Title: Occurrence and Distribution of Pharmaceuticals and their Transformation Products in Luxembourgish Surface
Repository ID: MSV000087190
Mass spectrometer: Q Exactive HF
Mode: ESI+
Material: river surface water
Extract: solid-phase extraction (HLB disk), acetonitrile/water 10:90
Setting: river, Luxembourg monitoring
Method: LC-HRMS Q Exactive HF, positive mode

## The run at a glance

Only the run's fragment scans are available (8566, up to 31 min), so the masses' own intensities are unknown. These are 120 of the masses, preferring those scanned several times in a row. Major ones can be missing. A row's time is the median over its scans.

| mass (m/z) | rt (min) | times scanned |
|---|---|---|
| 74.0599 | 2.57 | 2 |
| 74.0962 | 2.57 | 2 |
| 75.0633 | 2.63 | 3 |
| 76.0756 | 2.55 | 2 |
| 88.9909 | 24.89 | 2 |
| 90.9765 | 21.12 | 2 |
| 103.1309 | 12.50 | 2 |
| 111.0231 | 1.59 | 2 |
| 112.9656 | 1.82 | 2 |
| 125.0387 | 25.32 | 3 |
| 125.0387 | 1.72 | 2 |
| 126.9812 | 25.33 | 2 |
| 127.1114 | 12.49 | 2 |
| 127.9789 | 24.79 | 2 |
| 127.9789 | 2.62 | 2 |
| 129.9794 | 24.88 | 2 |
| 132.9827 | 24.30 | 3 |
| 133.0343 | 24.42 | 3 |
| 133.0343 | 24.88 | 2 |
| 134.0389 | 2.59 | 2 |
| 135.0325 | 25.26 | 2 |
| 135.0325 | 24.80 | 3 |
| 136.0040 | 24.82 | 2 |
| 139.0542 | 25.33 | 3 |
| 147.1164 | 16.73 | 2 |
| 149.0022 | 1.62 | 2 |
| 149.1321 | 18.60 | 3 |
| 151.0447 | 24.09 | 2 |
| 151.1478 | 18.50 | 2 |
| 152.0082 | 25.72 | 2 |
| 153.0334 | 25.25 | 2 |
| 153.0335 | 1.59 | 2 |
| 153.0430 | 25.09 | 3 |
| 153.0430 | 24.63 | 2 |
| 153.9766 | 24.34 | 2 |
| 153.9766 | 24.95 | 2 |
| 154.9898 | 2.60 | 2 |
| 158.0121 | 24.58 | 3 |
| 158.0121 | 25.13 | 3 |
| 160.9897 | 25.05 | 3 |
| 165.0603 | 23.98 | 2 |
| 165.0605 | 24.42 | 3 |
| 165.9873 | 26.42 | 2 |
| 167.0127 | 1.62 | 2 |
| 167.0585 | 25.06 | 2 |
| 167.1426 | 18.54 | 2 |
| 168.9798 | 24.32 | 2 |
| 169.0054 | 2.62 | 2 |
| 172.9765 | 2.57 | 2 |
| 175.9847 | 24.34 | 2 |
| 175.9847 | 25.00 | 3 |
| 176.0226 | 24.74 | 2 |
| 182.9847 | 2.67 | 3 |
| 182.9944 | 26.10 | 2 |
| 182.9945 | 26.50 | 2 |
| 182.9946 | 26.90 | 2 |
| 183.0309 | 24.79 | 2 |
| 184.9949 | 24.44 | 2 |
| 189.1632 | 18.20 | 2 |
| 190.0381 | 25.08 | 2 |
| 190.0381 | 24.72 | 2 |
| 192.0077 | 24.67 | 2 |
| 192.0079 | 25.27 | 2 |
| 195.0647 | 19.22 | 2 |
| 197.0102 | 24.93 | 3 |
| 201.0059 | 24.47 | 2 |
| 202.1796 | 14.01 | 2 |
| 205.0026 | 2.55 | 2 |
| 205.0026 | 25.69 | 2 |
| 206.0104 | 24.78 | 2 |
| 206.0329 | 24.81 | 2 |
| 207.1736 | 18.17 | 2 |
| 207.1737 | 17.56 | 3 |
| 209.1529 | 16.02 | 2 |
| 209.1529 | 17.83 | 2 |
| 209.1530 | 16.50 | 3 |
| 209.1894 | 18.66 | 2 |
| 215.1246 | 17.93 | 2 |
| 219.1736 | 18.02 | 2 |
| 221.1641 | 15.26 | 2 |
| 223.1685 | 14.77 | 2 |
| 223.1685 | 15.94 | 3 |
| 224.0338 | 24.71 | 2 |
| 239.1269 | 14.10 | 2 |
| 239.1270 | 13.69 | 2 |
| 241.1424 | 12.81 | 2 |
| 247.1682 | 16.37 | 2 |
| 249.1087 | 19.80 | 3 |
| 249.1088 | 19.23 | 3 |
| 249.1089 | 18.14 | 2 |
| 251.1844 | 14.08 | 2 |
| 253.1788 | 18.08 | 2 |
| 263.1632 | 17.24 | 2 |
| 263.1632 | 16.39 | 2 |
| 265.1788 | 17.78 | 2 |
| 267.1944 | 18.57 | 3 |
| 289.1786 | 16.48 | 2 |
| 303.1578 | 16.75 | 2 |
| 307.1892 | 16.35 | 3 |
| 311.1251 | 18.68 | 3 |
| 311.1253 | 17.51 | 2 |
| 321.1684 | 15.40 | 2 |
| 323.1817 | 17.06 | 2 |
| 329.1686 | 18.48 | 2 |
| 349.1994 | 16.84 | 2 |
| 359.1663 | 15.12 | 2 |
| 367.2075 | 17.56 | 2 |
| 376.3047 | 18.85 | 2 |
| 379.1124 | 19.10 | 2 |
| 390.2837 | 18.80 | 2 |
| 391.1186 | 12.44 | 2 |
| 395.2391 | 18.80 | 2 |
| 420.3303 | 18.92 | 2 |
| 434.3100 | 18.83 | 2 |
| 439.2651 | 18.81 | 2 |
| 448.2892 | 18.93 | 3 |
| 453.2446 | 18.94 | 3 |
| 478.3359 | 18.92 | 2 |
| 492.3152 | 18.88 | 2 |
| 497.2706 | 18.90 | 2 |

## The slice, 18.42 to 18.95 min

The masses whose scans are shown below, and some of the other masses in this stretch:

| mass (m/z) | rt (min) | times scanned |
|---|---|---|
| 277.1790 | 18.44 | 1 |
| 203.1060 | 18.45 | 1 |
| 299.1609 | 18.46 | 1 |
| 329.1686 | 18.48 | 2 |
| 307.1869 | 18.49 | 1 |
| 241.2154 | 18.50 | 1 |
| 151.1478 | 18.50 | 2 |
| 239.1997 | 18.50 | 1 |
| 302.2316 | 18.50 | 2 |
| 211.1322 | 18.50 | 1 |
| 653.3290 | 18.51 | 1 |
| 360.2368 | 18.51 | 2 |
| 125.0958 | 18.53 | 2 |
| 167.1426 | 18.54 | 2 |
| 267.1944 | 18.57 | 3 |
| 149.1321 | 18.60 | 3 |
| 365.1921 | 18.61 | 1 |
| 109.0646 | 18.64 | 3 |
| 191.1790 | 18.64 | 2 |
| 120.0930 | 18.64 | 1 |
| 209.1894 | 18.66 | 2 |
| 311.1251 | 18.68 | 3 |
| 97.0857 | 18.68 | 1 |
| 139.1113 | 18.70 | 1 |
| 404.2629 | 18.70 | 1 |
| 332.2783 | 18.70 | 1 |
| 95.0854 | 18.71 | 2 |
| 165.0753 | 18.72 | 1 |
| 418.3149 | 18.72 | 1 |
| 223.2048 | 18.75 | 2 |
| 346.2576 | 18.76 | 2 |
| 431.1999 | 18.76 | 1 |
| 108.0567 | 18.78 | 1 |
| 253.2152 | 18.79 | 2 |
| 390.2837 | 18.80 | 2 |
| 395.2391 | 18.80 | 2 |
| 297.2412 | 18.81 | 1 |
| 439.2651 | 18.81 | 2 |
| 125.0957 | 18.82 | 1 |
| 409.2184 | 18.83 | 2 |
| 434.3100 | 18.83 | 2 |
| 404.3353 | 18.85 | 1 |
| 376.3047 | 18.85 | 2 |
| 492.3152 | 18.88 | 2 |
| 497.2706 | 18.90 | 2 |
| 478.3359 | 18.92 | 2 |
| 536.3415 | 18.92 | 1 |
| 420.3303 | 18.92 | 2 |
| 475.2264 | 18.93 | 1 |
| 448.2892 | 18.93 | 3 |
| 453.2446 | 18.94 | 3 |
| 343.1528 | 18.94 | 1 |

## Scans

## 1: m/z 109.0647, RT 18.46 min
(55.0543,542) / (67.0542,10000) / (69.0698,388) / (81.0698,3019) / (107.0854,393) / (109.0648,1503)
C7H9O+; most likely C7H8O as [M+H]+. No structure assigned. Estimated probability 0.98.
Peak assignments: 55.0543 = C4H7+ (C3H2O lost); 67.0542 = C5H7+ (C2H2O lost); 81.0698 = C6H9+ (CO lost); 109.0648 = precursor

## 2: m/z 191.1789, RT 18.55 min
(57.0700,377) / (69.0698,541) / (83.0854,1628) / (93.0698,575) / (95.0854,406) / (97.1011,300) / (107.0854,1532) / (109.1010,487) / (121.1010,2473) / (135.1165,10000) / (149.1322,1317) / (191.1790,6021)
Ion formula C14H23+; adduct and structure open. Estimated probability 1.00.
Peak assignments: 69.0698 = C5H9+ (C9H14 lost); 83.0854 = C6H11+ (C8H12 lost); 93.0698 = C7H9+ (C7H14 lost); 95.0854 = C7H11+ (C7H12 lost); 107.0854 = C8H11+ (C6H12 lost); 109.1010 = C8H13+ (C6H10 lost); 121.1010 = C9H13+ (C5H10 lost); 135.1165 = C10H15+ (C4H8 lost); 149.1322 = C11H17+ (C3H6 lost); 191.1790 = precursor

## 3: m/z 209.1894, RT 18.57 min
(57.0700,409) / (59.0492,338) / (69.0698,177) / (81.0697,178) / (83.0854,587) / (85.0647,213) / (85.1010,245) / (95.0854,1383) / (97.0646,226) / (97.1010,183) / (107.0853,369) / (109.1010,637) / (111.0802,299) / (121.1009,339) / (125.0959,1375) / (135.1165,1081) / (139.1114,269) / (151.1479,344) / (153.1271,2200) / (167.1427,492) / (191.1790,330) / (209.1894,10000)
Ion formula C14H25O+; adduct and structure open. Estimated probability 1.00.
Peak assignments: 57.0700 = C4H9+ (C10H16O lost); 59.0492 = C3H7O+ (C11H18 lost); 69.0698 = C5H9+ (C9H16O lost); 81.0697 = C6H9+ (C8H16O lost); 83.0854 = C6H11+ (C8H14O lost); 85.0647 = C5H9O+ (C9H16 lost); 85.1010 = C6H13+ (C8H12O lost); 95.0854 = C7H11+ (C7H14O lost); 97.0646 = C6H9O+ (C8H16 lost); 97.1010 = C7H13+ (C7H12O lost); 107.0853 = C8H11+ (C6H14O lost); 109.1010 = C8H13+ (C6H12O lost); 111.0802 = C7H11O+ (C7H14 lost); 121.1009 = C9H13+ (C5H12O lost); 125.0959 = C8H13O+ (C6H12 lost); 135.1165 = C10H15+ (C4H10O lost); 139.1114 = C9H15O+ (C5H10 lost); 151.1479 = C11H19+ (C3H6O lost); 153.1271 = C10H17O+ (C4H8 lost); 167.1427 = C11H19O+ (C3H6 lost); 191.1790 = C14H23+ (H2O lost); 209.1894 = precursor

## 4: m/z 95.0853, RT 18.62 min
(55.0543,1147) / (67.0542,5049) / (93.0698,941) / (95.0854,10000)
Ion formula C7H11+; adduct and structure open. Estimated probability 1.00.
Peak assignments: 55.0543 = C4H7+ (C3H4 lost); 67.0542 = C5H7+ (C2H4 lost); 95.0854 = precursor

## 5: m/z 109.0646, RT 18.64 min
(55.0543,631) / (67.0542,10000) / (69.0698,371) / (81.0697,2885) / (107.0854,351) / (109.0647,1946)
C7H9O+; most likely C7H8O as [M+H]+. No structure assigned. Estimated probability 0.99.
Peak assignments: 55.0543 = C4H7+ (C3H2O lost); 67.0542 = C5H7+ (C2H2O lost); 81.0697 = C6H9+ (CO lost); 109.0647 = precursor

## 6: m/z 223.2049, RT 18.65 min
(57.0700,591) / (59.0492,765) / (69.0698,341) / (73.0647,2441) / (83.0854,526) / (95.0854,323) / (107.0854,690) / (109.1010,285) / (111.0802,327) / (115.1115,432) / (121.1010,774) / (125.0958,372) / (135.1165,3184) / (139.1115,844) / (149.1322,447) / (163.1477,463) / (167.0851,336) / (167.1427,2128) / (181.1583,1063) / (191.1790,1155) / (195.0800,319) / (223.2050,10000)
C15H27O+; most likely C15H26O as [M+H]+. No structure assigned. Estimated probability 0.82.
Peak assignments: 57.0700 = C4H9+ (C11H18O lost); 59.0492 = C3H7O+ (C12H20 lost); 69.0698 = C5H9+ (C10H18O lost); 73.0647 = C4H9O+ (C11H18 lost); 83.0854 = C6H11+ (C9H16O lost); 95.0854 = C7H11+ (C8H16O lost); 107.0854 = C8H11+ (C7H16O lost); 109.1010 = C8H13+ (C7H14O lost); 111.0802 = C7H11O+ (C8H16 lost); 115.1115 = C7H15O+ (C8H12 lost); 121.1010 = C9H13+ (C6H14O lost); 125.0958 = C8H13O+ (C7H14 lost); 135.1165 = C10H15+ (C5H12O lost); 139.1115 = C9H15O+ (C6H12 lost); 149.1322 = C11H17+ (C4H10O lost); 163.1477 = C12H19+ (C3H8O lost); 167.1427 = C11H19O+ (C4H8 lost); 181.1583 = C12H21O+ (C3H6 lost); 191.1790 = C14H23+ (CH4O lost); 223.2050 = precursor

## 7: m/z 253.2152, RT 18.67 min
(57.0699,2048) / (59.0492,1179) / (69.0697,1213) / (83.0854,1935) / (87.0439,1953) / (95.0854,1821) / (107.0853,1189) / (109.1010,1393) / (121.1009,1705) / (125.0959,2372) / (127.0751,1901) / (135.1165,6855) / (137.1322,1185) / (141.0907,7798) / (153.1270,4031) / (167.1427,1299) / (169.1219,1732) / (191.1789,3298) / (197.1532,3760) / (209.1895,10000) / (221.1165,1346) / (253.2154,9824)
Ion formula C16H29O2+; adduct and structure open. Estimated probability 0.98.
Peak assignments: 57.0699 = C4H9+ (C12H20O2 lost); 59.0492 = C3H7O+ (C13H22O lost); 69.0697 = C5H9+ (C11H20O2 lost); 83.0854 = C6H11+ (C10H18O2 lost); 87.0439 = C4H7O2+ (C12H22 lost); 95.0854 = C7H11+ (C9H18O2 lost); 107.0853 = C8H11+ (C8H18O2 lost); 109.1010 = C8H13+ (C8H16O2 lost); 121.1009 = C9H13+ (C7H16O2 lost); 125.0959 = C8H13O+ (C8H16O lost); 127.0751 = C7H11O2+ (C9H18 lost); 135.1165 = C10H15+ (C6H14O2 lost); 137.1322 = C10H17+ (C6H12O2 lost); 141.0907 = C8H13O2+ (C8H16 lost); 153.1270 = C10H17O+ (C6H12O lost); 167.1427 = C11H19O+ (C5H10O lost); 169.1219 = C10H17O2+ (C6H12 lost); 191.1789 = C14H23+ (C2H6O2 lost); 197.1532 = C12H21O2+ (C4H8 lost); 209.1895 = C14H25O+ (C2H4O lost); 253.2154 = precursor

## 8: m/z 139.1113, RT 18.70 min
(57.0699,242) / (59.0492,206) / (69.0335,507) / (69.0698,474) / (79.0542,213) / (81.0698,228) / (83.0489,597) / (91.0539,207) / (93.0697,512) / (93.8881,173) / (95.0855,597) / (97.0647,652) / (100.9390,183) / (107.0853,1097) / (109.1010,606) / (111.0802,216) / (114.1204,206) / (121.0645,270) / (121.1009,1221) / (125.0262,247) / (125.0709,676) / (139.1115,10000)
Ion formula C9H15O+; adduct and structure open. Estimated probability 1.00.
Peak assignments: 57.0699 = C4H9+ (C5H6O lost); 59.0492 = C3H7O+ (C6H8 lost); 69.0335 = C4H5O+ (C5H10 lost); 69.0698 = C5H9+ (C4H6O lost); 79.0542 = C6H7+ (C3H8O lost); 81.0698 = C6H9+ (C3H6O lost); 83.0489 = C5H7O+ (C4H8 lost); 91.0539 = C7H7+; 93.0697 = C7H9+ (C2H6O lost); 95.0855 = C7H11+ (C2H4O lost); 97.0647 = C6H9O+ (C3H6 lost); 107.0853 = C8H11+ (CH4O lost); 109.1010 = C8H13+ (CH2O lost); 111.0802 = C7H11O+ (C2H4 lost); 121.1009 = C9H13+ (H2O lost); 139.1115 = precursor

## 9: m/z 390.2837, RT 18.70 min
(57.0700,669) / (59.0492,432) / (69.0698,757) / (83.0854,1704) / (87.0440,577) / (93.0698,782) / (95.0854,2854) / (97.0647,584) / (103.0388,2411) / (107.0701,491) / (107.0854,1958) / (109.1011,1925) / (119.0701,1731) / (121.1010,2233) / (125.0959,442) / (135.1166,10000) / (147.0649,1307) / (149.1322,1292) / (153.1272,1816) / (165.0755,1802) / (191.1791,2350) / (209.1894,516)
C20H40NO6+; most likely C20H36O6 as [M+NH4]+. No structure assigned. Estimated probability 0.98.
Peak assignments: 57.0700 = C4H9+; 59.0492 = C3H7O+; 69.0698 = C5H9+; 83.0854 = C6H11+; 87.0440 = C4H7O2+; 93.0698 = C7H9+; 95.0854 = C7H11+; 97.0647 = C6H9O+; 103.0388 = C4H7O3+; 107.0701 = C4H11O3+; 107.0854 = C8H11+; 109.1011 = C8H13+; 119.0701 = C5H11O3+; 121.1010 = C9H13+; 125.0959 = C8H13O+; 135.1166 = C10H15+; 147.0649 = C6H11O4+; 149.1322 = C11H17+; 153.1272 = C10H17O+; 165.0755 = C6H13O5+; 191.1791 = C14H23+; 209.1894 = C14H25O+ (C6H15NO5 lost)

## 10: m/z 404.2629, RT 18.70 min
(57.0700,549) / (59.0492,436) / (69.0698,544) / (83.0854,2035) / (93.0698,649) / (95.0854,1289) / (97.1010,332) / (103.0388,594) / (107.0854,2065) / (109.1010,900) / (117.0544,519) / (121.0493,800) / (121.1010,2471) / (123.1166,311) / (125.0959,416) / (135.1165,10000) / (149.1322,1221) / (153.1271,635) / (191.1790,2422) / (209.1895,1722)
C20H38NO7+; most likely C20H34O7 as [M+NH4]+. No structure assigned. Estimated probability 0.96.
Peak assignments: 57.0700 = C4H9+; 59.0492 = C3H7O+; 69.0698 = C5H9+; 83.0854 = C6H11+; 93.0698 = C7H9+; 95.0854 = C7H11+; 103.0388 = C4H7O3+; 107.0854 = C8H11+; 109.1010 = C8H13+; 117.0544 = C5H9O3+; 121.0493 = C4H9O4+; 121.1010 = C9H13+; 125.0959 = C8H13O+; 135.1165 = C10H15+; 149.1322 = C11H17+; 153.1271 = C10H17O+; 191.1790 = C14H23+; 209.1895 = C14H25O+ (C6H13NO6 lost)

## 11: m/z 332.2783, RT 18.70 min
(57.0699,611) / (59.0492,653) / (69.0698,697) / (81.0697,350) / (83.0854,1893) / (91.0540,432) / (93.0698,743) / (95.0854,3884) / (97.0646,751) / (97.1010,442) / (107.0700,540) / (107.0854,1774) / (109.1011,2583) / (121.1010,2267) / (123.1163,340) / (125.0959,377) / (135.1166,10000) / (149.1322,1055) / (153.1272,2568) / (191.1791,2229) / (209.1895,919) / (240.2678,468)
C18H38NO4+; most likely C18H34O4 as [M+NH4]+. No structure assigned. Estimated probability 0.89.
Structure candidates for C18H34O4 [M+NH4]+, most likely first: CC(C)CC(C)(C#CC(C)(CC(C)C)OCCO)OCCO, p=29%; none of these, p=71%
Peak assignments: 57.0699 = C4H9+; 59.0492 = C3H7O+; 69.0698 = C5H9+; 83.0854 = C6H11+; 91.0540 = C7H7+; 93.0698 = C7H9+; 95.0854 = C7H11+; 97.0646 = C6H9O+; 97.1010 = C7H13+; 107.0700 = C4H11O3+; 107.0854 = C8H11+; 109.1011 = C8H13+; 121.1010 = C9H13+; 135.1166 = C10H15+; 149.1322 = C11H17+; 153.1272 = C10H17O+; 240.2678 = C16H34N+ (C2H4O4 lost)

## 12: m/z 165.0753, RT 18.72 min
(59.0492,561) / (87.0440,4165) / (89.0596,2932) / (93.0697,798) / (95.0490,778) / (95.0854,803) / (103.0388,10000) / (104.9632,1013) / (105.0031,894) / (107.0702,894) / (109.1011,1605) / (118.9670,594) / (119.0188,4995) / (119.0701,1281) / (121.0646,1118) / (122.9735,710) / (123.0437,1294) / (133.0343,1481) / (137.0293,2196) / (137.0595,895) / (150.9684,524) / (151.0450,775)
C6H13O5+; most likely C6H12O5 as [M+H]+. No structure assigned. Estimated probability 0.97.
Peak assignments: 59.0492 = C3H7O+ (C3H6O4 lost); 87.0440 = C4H7O2+ (C2H6O3 lost); 89.0596 = C4H9O2+ (C2H4O3 lost); 103.0388 = C4H7O3+ (C2H6O2 lost); 107.0702 = C4H11O3+ (C2H2O2 lost); 119.0701 = C5H11O3+ (CH2O2 lost)

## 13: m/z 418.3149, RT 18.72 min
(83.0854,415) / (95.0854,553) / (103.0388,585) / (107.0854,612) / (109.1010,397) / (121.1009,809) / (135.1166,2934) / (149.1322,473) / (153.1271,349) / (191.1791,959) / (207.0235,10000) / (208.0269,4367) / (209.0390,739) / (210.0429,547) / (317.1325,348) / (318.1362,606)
By mass alone: 135.1166 C10H15+, 121.1009 C9H13+, 107.0854 C8H11+, 103.0388 C4H7O3+, 95.0854 C7H11+.

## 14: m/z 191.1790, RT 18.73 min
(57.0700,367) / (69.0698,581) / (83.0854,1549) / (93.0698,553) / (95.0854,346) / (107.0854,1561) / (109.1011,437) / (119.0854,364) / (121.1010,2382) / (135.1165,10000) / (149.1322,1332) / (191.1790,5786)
Ion formula C14H23+; adduct and structure open. May be an in-source fragment. Estimated probability 1.00.
Peak assignments: 69.0698 = C5H9+ (C9H14 lost); 83.0854 = C6H11+ (C8H12 lost); 93.0698 = C7H9+ (C7H14 lost); 107.0854 = C8H11+ (C6H12 lost); 109.1011 = C8H13+ (C6H10 lost); 121.1010 = C9H13+ (C5H10 lost); 135.1165 = C10H15+ (C4H8 lost); 149.1322 = C11H17+ (C3H6 lost); 191.1790 = precursor

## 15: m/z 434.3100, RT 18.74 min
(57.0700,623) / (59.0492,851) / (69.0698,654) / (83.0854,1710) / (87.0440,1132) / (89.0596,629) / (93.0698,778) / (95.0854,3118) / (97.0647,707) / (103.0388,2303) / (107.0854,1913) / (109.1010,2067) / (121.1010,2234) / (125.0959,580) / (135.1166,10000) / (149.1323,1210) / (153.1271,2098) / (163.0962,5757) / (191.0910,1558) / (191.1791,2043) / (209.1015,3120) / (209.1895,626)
C22H44NO7+; most likely C22H40O7 as [M+NH4]+. No structure assigned. Estimated probability 0.95.
Peak assignments: 57.0700 = C4H9+; 59.0492 = C3H7O+; 69.0698 = C5H9+; 83.0854 = C6H11+; 87.0440 = C4H7O2+; 89.0596 = C4H9O2+; 93.0698 = C7H9+; 95.0854 = C7H11+; 97.0647 = C6H9O+; 103.0388 = C4H7O3+; 107.0854 = C8H11+; 109.1010 = C8H13+; 121.1010 = C9H13+; 125.0959 = C8H13O+; 135.1166 = C10H15+; 149.1323 = C11H17+; 153.1271 = C10H17O+; 163.0962 = C7H15O4+; 191.0910 = C8H15O5+; 191.1791 = C14H23+; 209.1015 = C8H17O6+; 209.1895 = C14H25O+

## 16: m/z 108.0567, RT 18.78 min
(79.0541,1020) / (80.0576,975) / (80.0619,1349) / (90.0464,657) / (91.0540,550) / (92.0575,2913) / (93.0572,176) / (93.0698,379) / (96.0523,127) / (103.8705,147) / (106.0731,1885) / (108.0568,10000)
Neutral losses: H2O to 90.0464, CO to 80.0619. By mass alone: 91.0540 C7H7+, 79.0541 C6H7+.

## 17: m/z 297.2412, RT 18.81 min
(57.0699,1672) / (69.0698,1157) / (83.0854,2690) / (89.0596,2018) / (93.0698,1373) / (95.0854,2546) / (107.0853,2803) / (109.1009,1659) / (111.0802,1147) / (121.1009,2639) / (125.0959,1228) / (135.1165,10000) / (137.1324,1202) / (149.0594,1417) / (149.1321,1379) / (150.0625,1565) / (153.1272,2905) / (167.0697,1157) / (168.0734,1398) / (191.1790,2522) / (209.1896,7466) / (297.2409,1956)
Ion formula C18H33O3+; adduct and structure open. Estimated probability 1.00.
Peak assignments: 57.0699 = C4H9+; 69.0698 = C5H9+; 83.0854 = C6H11+; 93.0698 = C7H9+; 95.0854 = C7H11+; 107.0853 = C8H11+ (C10H22O3 lost); 109.1009 = C8H13+ (C10H20O3 lost); 111.0802 = C7H11O+ (C11H22O2 lost); 121.1009 = C9H13+ (C9H20O3 lost); 125.0959 = C8H13O+ (C10H20O2 lost); 135.1165 = C10H15+ (C8H18O3 lost); 137.1324 = C10H17+ (C8H16O3 lost); 149.1321 = C11H17+ (C7H16O3 lost); 153.1272 = C10H17O+ (C8H16O2 lost); 191.1790 = C14H23+ (C4H10O3 lost); 209.1896 = C14H25O+ (C4H8O2 lost); 297.2409 = precursor

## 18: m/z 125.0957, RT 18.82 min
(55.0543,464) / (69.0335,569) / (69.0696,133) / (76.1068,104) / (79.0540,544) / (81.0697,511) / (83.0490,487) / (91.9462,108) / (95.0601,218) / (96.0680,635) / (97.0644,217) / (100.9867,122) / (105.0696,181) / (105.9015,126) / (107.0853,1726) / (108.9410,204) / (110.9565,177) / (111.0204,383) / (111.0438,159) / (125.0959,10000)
Ion formula C8H13O+; adduct and structure open. Estimated probability 1.00.
Peak assignments: 55.0543 = C4H7+ (C4H6O lost); 69.0335 = C4H5O+ (C4H8 lost); 69.0696 = C5H9+ (C3H4O lost); 79.0540 = C6H7+ (C2H6O lost); 81.0697 = C6H9+ (C2H4O lost); 83.0490 = C5H7O+ (C3H6 lost); 97.0644 = C6H9O+ (C2H4 lost); 107.0853 = C8H11+ (H2O lost); 125.0959 = precursor

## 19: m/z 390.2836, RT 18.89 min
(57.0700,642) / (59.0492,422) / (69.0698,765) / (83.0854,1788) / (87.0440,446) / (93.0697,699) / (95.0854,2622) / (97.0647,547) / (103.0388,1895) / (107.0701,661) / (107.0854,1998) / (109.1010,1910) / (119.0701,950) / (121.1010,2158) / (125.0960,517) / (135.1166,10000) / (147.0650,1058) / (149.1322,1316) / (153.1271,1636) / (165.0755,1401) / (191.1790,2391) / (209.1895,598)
C20H40NO6+; most likely C20H36O6 as [M+NH4]+. No structure assigned. Estimated probability 0.98.
Peak assignments: 57.0700 = C4H9+; 59.0492 = C3H7O+; 69.0698 = C5H9+; 83.0854 = C6H11+; 87.0440 = C4H7O2+; 93.0697 = C7H9+; 95.0854 = C7H11+; 97.0647 = C6H9O+; 103.0388 = C4H7O3+; 107.0701 = C4H11O3+; 107.0854 = C8H11+; 109.1010 = C8H13+; 119.0701 = C5H11O3+; 121.1010 = C9H13+; 125.0960 = C8H13O+; 135.1166 = C10H15+; 147.0650 = C6H11O4+; 149.1322 = C11H17+; 153.1271 = C10H17O+; 165.0755 = C6H13O5+; 191.1790 = C14H23+; 209.1895 = C14H25O+ (C6H15NO5 lost)

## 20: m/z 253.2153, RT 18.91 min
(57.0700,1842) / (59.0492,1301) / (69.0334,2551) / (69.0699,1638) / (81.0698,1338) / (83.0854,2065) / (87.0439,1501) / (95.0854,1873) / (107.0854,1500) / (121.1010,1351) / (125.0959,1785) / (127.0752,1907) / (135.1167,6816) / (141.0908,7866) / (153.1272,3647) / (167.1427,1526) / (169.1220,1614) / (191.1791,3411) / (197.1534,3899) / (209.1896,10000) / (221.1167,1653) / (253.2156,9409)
Ion formula C16H29O2+; adduct and structure open. Estimated probability 0.98.
Peak assignments: 57.0700 = C4H9+ (C12H20O2 lost); 59.0492 = C3H7O+ (C13H22O lost); 69.0334 = C4H5O+ (C12H24O lost); 69.0699 = C5H9+ (C11H20O2 lost); 81.0698 = C6H9+ (C10H20O2 lost); 83.0854 = C6H11+ (C10H18O2 lost); 87.0439 = C4H7O2+ (C12H22 lost); 95.0854 = C7H11+ (C9H18O2 lost); 107.0854 = C8H11+ (C8H18O2 lost); 121.1010 = C9H13+ (C7H16O2 lost); 125.0959 = C8H13O+ (C8H16O lost); 127.0752 = C7H11O2+ (C9H18 lost); 135.1167 = C10H15+ (C6H14O2 lost); 141.0908 = C8H13O2+ (C8H16 lost); 153.1272 = C10H17O+ (C6H12O lost); 167.1427 = C11H19O+ (C5H10O lost); 169.1220 = C10H17O2+ (C6H12 lost); 191.1791 = C14H23+ (C2H6O2 lost); 197.1534 = C12H21O2+ (C4H8 lost); 209.1896 = C14H25O+ (C2H4O lost); 253.2156 = precursor

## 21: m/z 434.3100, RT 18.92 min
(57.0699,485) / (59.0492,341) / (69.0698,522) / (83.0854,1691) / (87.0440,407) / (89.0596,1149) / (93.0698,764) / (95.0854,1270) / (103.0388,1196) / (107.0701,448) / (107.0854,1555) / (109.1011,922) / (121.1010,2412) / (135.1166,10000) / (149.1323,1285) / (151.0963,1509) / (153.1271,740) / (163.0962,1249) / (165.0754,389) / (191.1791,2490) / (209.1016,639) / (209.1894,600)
C22H44NO7+; most likely C22H40O7 as [M+NH4]+. No structure assigned. Estimated probability 0.95.
Peak assignments: 57.0699 = C4H9+; 69.0698 = C5H9+; 83.0854 = C6H11+; 87.0440 = C4H7O2+; 89.0596 = C4H9O2+; 93.0698 = C7H9+; 95.0854 = C7H11+; 103.0388 = C4H7O3+; 107.0701 = C4H11O3+; 107.0854 = C8H11+; 109.1011 = C8H13+; 121.1010 = C9H13+; 135.1166 = C10H15+; 149.1323 = C11H17+; 151.0963 = C6H15O4+; 153.1271 = C10H17O+; 163.0962 = C7H15O4+; 191.1791 = C14H23+; 209.1016 = C8H17O6+; 209.1894 = C14H25O+

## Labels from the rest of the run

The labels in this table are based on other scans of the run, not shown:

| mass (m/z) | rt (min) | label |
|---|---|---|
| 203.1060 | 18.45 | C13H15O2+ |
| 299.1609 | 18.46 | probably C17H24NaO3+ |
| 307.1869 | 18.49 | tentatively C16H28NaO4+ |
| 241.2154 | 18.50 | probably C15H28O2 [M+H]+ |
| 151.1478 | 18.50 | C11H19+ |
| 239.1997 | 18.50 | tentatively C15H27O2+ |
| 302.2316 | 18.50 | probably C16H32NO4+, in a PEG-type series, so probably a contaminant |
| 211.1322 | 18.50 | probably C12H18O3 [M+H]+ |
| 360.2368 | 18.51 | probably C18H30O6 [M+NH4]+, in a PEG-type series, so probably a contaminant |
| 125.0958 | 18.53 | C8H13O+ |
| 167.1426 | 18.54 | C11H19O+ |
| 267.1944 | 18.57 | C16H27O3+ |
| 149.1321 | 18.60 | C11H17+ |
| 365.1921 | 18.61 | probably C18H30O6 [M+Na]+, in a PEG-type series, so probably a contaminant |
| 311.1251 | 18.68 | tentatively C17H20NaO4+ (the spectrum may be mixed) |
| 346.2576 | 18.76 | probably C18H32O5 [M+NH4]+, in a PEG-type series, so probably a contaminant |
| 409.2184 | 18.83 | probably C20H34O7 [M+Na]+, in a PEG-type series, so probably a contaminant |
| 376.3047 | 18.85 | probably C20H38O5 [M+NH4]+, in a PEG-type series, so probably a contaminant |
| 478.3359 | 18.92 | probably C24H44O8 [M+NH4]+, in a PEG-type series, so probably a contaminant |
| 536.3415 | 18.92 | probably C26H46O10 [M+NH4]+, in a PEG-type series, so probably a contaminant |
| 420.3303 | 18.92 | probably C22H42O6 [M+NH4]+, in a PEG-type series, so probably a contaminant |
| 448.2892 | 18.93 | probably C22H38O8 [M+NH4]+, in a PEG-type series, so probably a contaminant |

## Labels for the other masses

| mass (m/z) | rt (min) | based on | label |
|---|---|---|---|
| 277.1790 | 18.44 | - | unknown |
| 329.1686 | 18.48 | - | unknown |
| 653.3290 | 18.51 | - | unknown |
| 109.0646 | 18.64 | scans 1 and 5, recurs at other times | probably C7H8O [M+H]+ (perhaps background, or a peak's tail) |
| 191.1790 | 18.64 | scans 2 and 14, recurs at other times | C14H23+ (perhaps background, or a peak's tail) |
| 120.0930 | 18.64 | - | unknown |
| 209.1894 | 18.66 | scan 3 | C14H25O+ |
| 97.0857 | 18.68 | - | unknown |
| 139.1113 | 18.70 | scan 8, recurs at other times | C9H15O+ (perhaps background, or a peak's tail) |
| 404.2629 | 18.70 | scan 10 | probably C20H34O7 [M+NH4]+, in a PEG-type series, so probably a contaminant |
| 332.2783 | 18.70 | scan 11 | probably C18H34O4 [M+NH4]+, in a PEG-type series, so probably a contaminant |
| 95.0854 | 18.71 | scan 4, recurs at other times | C7H11+ (perhaps background, or a peak's tail) |
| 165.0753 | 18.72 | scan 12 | probably C6H12O5 [M+H]+ |
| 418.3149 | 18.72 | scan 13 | unknown |
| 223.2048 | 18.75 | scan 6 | probably C15H26O [M+H]+ |
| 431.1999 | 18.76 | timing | probably [M+2Na-H]+ of the molecule that gives 404.2629 (C20H34O7), in a PEG-type series, so probably a contaminant |
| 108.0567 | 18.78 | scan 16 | unknown |
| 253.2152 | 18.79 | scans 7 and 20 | C16H29O2+ |
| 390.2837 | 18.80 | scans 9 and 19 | probably C20H36O6 [M+NH4]+, in a PEG-type series, so probably a contaminant |
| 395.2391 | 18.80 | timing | probably [M+Na]+ of the molecule that gives 390.2837 (C20H36O6), in a PEG-type series, so probably a contaminant |
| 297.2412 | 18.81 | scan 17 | C18H33O3+ |
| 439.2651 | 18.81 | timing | probably [M+Na]+ of the molecule that gives 434.3100 (C22H40O7), in a PEG-type series, so probably a contaminant |
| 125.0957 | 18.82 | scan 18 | C8H13O+ |
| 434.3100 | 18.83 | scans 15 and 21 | probably C22H40O7 [M+NH4]+, in a PEG-type series, so probably a contaminant |
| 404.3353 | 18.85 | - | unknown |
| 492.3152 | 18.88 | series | probably an ethoxylated polymer, in a series 44.026 Da apart in neutral mass |
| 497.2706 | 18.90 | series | probably an ethoxylated polymer, in a series 44.026 Da apart in neutral mass |
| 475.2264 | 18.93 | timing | probably [M+2Na-H]+ of the molecule that gives 448.2892 (C22H38O8), in a PEG-type series, so probably a contaminant |
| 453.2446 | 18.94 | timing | probably [M+Na]+ of the molecule that gives 448.2892 (C22H38O8), in a PEG-type series, so probably a contaminant |
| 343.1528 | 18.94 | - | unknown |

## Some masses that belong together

- At 18.70 min, 2 masses probably come from one molecule, C20H34O7, in a PEG-type series, so probably a contaminant: 404.2629 [M+NH4]+ and 431.1999 [M+2Na-H]+.
- At 18.80 min, 2 masses probably come from one molecule, C20H36O6, in a PEG-type series, so probably a contaminant: 390.2837 [M+NH4]+ and 395.2391 [M+Na]+.
- At 18.83 min, 2 masses probably come from one molecule, C22H40O7, in a PEG-type series, so probably a contaminant: 434.3100 [M+NH4]+ and 439.2651 [M+Na]+.
- At 18.93 min, 3 masses probably come from one molecule, C22H38O8, in a PEG-type series, so probably a contaminant: 448.2892 [M+NH4]+, 453.2446 [M+Na]+ and 475.2264 [M+2Na-H]+.